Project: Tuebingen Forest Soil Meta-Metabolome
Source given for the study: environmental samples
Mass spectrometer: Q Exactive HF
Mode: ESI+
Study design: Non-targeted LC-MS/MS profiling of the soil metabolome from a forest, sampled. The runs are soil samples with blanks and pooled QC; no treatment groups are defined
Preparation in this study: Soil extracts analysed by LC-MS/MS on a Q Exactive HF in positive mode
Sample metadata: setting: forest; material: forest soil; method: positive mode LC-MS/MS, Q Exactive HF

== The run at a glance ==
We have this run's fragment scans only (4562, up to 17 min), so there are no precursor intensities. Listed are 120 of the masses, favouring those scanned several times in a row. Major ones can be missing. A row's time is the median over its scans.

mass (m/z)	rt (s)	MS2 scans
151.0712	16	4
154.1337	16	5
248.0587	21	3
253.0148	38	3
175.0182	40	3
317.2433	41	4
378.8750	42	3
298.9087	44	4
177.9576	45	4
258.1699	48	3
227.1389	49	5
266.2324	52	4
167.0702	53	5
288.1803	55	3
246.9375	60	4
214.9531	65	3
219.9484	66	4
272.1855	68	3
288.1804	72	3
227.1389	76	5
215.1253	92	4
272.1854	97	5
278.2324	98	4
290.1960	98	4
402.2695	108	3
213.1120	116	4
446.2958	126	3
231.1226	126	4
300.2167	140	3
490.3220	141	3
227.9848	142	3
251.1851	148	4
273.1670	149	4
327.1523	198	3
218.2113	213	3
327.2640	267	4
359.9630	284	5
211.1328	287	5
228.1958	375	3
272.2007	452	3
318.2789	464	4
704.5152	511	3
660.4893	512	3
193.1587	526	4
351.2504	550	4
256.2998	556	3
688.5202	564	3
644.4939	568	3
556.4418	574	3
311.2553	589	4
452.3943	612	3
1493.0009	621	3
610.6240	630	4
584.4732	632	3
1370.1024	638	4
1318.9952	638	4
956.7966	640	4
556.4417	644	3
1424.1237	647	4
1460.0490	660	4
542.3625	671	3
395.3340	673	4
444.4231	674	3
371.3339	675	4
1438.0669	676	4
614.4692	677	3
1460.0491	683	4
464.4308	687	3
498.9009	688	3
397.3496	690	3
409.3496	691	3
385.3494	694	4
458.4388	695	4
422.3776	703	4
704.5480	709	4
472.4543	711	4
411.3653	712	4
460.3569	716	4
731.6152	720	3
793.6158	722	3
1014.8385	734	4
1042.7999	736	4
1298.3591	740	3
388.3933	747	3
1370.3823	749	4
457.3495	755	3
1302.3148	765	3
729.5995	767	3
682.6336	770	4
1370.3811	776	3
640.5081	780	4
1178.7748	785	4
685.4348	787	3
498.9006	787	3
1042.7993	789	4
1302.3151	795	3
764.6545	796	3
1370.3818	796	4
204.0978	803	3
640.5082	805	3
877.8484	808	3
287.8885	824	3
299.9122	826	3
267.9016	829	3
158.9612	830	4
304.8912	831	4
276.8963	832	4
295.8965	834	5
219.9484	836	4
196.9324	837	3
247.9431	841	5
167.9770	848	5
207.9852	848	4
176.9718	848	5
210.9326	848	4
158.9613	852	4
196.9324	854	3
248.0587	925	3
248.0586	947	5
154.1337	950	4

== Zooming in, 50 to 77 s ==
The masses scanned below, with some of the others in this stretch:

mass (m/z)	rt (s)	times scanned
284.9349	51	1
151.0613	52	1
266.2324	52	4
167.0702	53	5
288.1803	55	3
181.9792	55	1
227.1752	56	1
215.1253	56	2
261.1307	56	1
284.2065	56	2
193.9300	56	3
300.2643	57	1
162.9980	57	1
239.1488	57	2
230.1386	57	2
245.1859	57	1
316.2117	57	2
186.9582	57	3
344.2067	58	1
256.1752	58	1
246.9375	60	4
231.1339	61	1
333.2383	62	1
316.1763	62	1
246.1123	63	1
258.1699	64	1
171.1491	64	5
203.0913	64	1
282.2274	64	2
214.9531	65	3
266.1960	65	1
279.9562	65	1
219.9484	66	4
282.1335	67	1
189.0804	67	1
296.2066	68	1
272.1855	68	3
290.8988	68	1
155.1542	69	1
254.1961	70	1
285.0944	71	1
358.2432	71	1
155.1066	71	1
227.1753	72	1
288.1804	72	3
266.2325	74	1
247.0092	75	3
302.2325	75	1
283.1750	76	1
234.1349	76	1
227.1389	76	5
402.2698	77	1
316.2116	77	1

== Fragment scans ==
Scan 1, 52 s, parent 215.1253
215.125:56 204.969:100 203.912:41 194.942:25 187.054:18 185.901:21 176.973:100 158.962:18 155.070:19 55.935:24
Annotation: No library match. No formula scored well.

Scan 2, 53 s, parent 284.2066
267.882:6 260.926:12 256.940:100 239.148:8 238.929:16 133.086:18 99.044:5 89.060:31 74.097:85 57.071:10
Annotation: Composition C12H30NO6+; not identified further. Likely class: Organooxygen compounds. This scan alone may not settle the call.
Peaks:
133.086: C6H13O3+
99.044: C5H7O2+
89.060: C4H9O2+
57.071: C4H9+

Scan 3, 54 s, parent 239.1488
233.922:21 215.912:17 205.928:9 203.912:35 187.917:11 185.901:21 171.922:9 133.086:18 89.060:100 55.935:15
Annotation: [M+H]+ of C10H22O6; best candidate, uncertain: pentaethylene glycol, OCCOCCOCCOCCOCCO.

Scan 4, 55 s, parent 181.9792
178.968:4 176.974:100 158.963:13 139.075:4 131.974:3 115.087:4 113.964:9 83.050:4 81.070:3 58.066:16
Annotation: Reads as inorganic or metal-containing ion.

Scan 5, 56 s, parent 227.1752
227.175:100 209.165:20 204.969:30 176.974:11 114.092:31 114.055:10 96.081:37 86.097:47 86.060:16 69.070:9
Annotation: Composition C12H23N2O2+; not identified further.
Peaks:
227.175: precursor
209.165: C12H21N2O+ (H2O lost)
114.092: C6H12NO+ (C6H11NO lost)
114.055: C5H8NO2+ (C7H15N lost)
96.081: C6H10N+ (C6H13NO2 lost)
86.097: C5H12N+ (C7H11NO2 lost)
86.060: C4H8NO+ (C8H15NO lost)
69.070: C5H9+ (C7H14N2O2 lost)

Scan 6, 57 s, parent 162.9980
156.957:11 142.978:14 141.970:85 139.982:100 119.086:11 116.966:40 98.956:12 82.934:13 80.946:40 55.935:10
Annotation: Reads as inorganic or metal-containing ion. This scan alone may not settle the call.

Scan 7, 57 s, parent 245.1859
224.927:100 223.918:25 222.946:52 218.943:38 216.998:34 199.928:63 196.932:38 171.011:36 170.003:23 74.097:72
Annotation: Composition C12H25N2O3+; not identified further. This ion alone may not settle the call. Much of the strong signal is not assigned to this ion.

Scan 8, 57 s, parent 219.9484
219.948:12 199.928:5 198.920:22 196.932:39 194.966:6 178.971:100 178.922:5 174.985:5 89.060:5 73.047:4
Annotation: Reads as inorganic or metal-containing ion.

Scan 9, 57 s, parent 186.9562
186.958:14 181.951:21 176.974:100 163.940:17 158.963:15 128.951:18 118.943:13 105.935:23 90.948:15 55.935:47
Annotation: Reads as inorganic or metal-containing ion.

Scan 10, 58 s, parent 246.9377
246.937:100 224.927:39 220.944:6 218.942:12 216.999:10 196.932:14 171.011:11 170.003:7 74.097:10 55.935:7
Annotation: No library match. No formula scored well.

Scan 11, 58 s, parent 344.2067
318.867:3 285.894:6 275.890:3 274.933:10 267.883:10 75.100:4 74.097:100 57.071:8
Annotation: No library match. Tentative formulas, best first: C17H30NO6+ 0.20. Small ions: 74.097 C4H12N+.

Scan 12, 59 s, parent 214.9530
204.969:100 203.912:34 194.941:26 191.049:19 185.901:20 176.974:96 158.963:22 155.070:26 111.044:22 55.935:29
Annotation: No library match. No formula scored well.

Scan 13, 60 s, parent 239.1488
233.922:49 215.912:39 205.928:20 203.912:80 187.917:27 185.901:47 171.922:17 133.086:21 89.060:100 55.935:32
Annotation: [M+H]+ of C10H22O6; best candidate, uncertain: pentaethylene glycol, OCCOCCOCCOCCOCCO. Much of the strong signal is not assigned to this ion.

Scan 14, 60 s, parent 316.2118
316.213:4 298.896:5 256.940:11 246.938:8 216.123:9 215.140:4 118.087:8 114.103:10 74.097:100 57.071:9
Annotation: Likely formula C16H29NO5 ([M+H]+, ion C16H30NO5+).
Candidates for C16H29NO5 [M+H]+, with the chance of each:
COC(=O)CCC(=O)OCCN1C(C)(C)CC(O)CC1(C)C 45%
C=C(CC(=O)OC)OOCCN1C(C)(C)CC(O)CC1(C)C 14%
CC1(C)CC(O)CC(C)(C)N1CCOC(=O)CCCC(=O)O (in silico) 3%
none of these 38%
Peaks:
316.213: precursor
216.123: C10H18NO4+ (C6H12O lost)
118.087: C5H12NO2+ (C11H18O3 lost)
74.097: C4H12N+
57.071: C4H9+

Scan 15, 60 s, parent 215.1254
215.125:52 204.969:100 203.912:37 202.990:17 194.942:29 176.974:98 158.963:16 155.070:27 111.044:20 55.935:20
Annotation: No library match. No formula scored well.

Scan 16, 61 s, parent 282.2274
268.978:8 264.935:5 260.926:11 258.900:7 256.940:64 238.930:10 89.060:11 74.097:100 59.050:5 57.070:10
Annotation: Tentative composition C13H32NO5+. The call may need more than this one scan.
Peaks:
89.060: C4H9O2+
59.050: C3H7O+
57.070: C4H9+

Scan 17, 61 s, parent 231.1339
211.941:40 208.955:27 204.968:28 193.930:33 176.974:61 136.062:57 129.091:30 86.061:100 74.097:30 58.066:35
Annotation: Tentative composition C10H19N2O4+. This ion alone may not settle the call.

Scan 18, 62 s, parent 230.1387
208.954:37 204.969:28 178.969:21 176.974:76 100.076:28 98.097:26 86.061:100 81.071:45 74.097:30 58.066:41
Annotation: Tentative composition C11H20NO4+.
Peaks:
100.076: C5H10NO+ (C6H10O3 lost)
98.097: C6H12N+ (C5H8O4 lost)
86.061: C4H8NO+ (C7H12O3 lost)
81.071: C6H9+ (C5H11NO4 lost)
74.097: C4H12N+ (C7H8O4 lost)
58.066: C3H8N+ (C8H12O4 lost)

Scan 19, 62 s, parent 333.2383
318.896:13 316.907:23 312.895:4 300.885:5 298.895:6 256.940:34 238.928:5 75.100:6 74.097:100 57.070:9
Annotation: Comes out with scan 14, and the two masses fit one molecule, C16H29NO5, as [M+H]+ there and [M+NH4]+ here. So this ion is probably C16H33N2O5+.
Peaks:
74.097: C4H12N+
57.070: C4H9+

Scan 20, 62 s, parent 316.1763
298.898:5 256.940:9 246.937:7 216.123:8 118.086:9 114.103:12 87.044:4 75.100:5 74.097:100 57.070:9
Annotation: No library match. Tentative formulas, best first: C16H22N5O2+ 0.19. Small ions: 118.086 C5H12NO2+, 114.103 C5H12N3+, 74.097 C4H12N+, 57.070 C4H9+.

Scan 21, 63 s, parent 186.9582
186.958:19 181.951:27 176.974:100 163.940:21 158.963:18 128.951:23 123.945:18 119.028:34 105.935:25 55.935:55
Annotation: Reads as inorganic or metal-containing ion.

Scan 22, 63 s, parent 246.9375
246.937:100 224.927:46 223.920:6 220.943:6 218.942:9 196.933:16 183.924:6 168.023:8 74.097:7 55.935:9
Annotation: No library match. No formula scored well.

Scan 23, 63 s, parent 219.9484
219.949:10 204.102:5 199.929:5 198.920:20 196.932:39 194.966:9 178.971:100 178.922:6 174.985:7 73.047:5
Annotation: Reads as inorganic or metal-containing ion. This scan alone may not settle the call.

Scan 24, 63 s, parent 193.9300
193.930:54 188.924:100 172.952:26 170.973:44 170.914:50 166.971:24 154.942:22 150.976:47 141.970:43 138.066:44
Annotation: Reads as inorganic or metal-containing ion.

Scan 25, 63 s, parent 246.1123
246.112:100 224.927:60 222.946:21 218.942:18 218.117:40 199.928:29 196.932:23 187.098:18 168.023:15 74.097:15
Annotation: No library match. No formula scored well. Mass differences fit CO to 218.117. Small ions: 74.097 C4H12N+.

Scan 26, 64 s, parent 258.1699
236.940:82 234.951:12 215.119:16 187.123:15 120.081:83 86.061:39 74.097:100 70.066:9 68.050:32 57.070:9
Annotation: Tentative composition C13H24NO4+.
Peaks:
57.070: C4H9+

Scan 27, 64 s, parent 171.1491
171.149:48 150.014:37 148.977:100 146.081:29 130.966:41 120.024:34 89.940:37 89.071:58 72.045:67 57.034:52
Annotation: Likely formula C9H18N2O ([M+H]+, ion C9H19N2O+). Much of the strong signal is not assigned to this ion.

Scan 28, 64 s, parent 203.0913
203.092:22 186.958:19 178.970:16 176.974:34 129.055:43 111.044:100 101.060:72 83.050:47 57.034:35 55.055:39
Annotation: Likely formula C9H14O5 ([M+H]+, ion C9H15O5+).
Peaks:
203.092: precursor
129.055: C6H9O3+ (C3H6O2 lost)
111.044: C6H7O2+ (C3H8O3 lost)
101.060: C5H9O2+ (C4H6O3 lost)
83.050: C5H7O+ (C4H8O4 lost)
57.034: C3H5O+ (C6H10O4 lost)
55.055: C4H7+ (C5H8O5 lost)

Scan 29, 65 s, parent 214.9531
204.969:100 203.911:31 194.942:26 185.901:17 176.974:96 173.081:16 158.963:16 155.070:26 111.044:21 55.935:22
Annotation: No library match. No formula scored well.

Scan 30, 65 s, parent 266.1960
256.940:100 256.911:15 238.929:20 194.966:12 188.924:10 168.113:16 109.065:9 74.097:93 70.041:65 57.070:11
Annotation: Tentative composition C12H28NO5+. This ion alone may not settle the call.
Peaks:
109.065: C7H9O+
74.097: C4H12N+ (C8H16O5 lost)
57.070: C4H9+

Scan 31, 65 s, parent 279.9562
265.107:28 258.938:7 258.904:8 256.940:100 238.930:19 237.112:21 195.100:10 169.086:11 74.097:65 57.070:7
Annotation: Reads as inorganic or metal-containing ion. This scan alone may not settle the call.

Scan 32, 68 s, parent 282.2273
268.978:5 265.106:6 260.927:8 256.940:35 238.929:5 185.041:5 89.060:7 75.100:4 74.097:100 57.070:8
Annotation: Tentative composition C13H32NO5+. The call may need more than this one scan.
Peaks:
89.060: C4H9O2+
57.070: C4H9+

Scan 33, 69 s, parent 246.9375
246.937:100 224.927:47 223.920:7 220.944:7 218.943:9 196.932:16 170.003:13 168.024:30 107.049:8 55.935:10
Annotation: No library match. No formula scored well. Mass differences fit CO to 218.943.

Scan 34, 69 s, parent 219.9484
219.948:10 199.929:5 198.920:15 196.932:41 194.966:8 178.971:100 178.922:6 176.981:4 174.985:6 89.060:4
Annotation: Reads as inorganic or metal-containing ion. This scan alone may not settle the call.

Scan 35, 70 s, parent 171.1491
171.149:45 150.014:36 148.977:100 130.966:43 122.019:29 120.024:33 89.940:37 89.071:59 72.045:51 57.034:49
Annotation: Likely formula C9H18N2O ([M+H]+, ion C9H19N2O+). Much of the strong signal is not assigned to this ion.

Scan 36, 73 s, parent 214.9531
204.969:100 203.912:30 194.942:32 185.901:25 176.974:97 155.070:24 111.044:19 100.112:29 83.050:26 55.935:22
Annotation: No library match. No formula scored well.

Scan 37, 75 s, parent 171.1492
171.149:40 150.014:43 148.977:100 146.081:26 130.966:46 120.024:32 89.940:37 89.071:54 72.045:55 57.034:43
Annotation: Tentative composition C9H19N2O+. Much of the strong signal is not assigned to this ion.

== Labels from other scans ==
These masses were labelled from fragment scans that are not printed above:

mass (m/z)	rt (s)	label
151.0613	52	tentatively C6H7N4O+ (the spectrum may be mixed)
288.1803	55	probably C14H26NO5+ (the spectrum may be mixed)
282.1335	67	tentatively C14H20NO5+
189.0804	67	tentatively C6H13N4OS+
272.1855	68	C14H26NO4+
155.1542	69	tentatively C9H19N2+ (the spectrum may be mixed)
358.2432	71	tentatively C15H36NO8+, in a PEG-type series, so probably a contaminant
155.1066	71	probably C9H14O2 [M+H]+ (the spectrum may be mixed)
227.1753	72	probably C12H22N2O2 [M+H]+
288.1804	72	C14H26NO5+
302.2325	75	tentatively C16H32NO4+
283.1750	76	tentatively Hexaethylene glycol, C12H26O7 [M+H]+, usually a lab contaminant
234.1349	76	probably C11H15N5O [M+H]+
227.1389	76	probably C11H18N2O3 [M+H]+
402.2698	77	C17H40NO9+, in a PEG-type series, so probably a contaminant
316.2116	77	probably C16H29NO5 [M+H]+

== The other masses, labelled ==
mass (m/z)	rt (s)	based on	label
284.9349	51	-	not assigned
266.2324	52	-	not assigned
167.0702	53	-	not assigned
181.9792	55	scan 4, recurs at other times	probably an inorganic or metal-containing ion (perhaps background, or a peak's tail)
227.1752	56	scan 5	C12H23N2O2+
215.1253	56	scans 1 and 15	not assigned
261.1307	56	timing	probably [M+Na]+ of the molecule that gives 239.1488 (tentatively pentaethylene glycol), usually a lab contaminant
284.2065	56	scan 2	probably C12H30NO6+
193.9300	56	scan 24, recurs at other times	probably an inorganic or metal-containing ion (perhaps background, or a peak's tail)
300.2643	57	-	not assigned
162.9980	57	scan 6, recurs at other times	probably an inorganic or metal-containing ion (perhaps background, or a peak's tail)
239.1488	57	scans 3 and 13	tentatively pentaethylene glycol, C10H22O6 [M+H]+, usually a lab contaminant
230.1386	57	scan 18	tentatively C11H20NO4+
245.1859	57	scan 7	probably C12H25N2O3+ (the spectrum may be mixed)
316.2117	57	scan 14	probably C16H29NO5 [M+H]+
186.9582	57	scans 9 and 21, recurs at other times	probably an inorganic or metal-containing ion (perhaps background, or a peak's tail)
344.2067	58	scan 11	not assigned
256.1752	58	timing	probably [M+NH4]+ of the molecule that gives 239.1488 (tentatively pentaethylene glycol), usually a lab contaminant
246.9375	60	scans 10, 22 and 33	not assigned
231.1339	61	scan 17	tentatively C10H19N2O4+
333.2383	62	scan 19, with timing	probably [M+NH4]+ of the molecule that gives 316.2117 (C16H29NO5)
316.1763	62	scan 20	not assigned
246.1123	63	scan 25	not assigned
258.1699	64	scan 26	tentatively C13H24NO4+
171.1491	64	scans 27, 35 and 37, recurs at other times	probably C9H18N2O [M+H]+ (the spectrum may be mixed) (perhaps background, or a peak's tail)
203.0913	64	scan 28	probably C9H14O5 [M+H]+
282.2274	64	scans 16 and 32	tentatively C13H32NO5+
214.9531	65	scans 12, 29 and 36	not assigned
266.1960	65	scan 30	tentatively C12H28NO5+
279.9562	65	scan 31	probably an inorganic or metal-containing ion
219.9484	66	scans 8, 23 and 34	probably an inorganic or metal-containing ion
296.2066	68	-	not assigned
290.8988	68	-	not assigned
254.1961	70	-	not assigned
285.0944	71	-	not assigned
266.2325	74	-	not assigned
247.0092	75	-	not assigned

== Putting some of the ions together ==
- At 57 s, 3 masses probably come from one molecule, tentatively pentaethylene glycol (C10H22O6), usually a lab contaminant: 239.1488 [M+H]+, 261.1307 [M+Na]+ and 256.1752 [M+NH4]+.
- At 57 s, 2 masses probably come from one molecule, C16H29NO5: 316.2117 [M+H]+ and 333.2383 [M+NH4]+.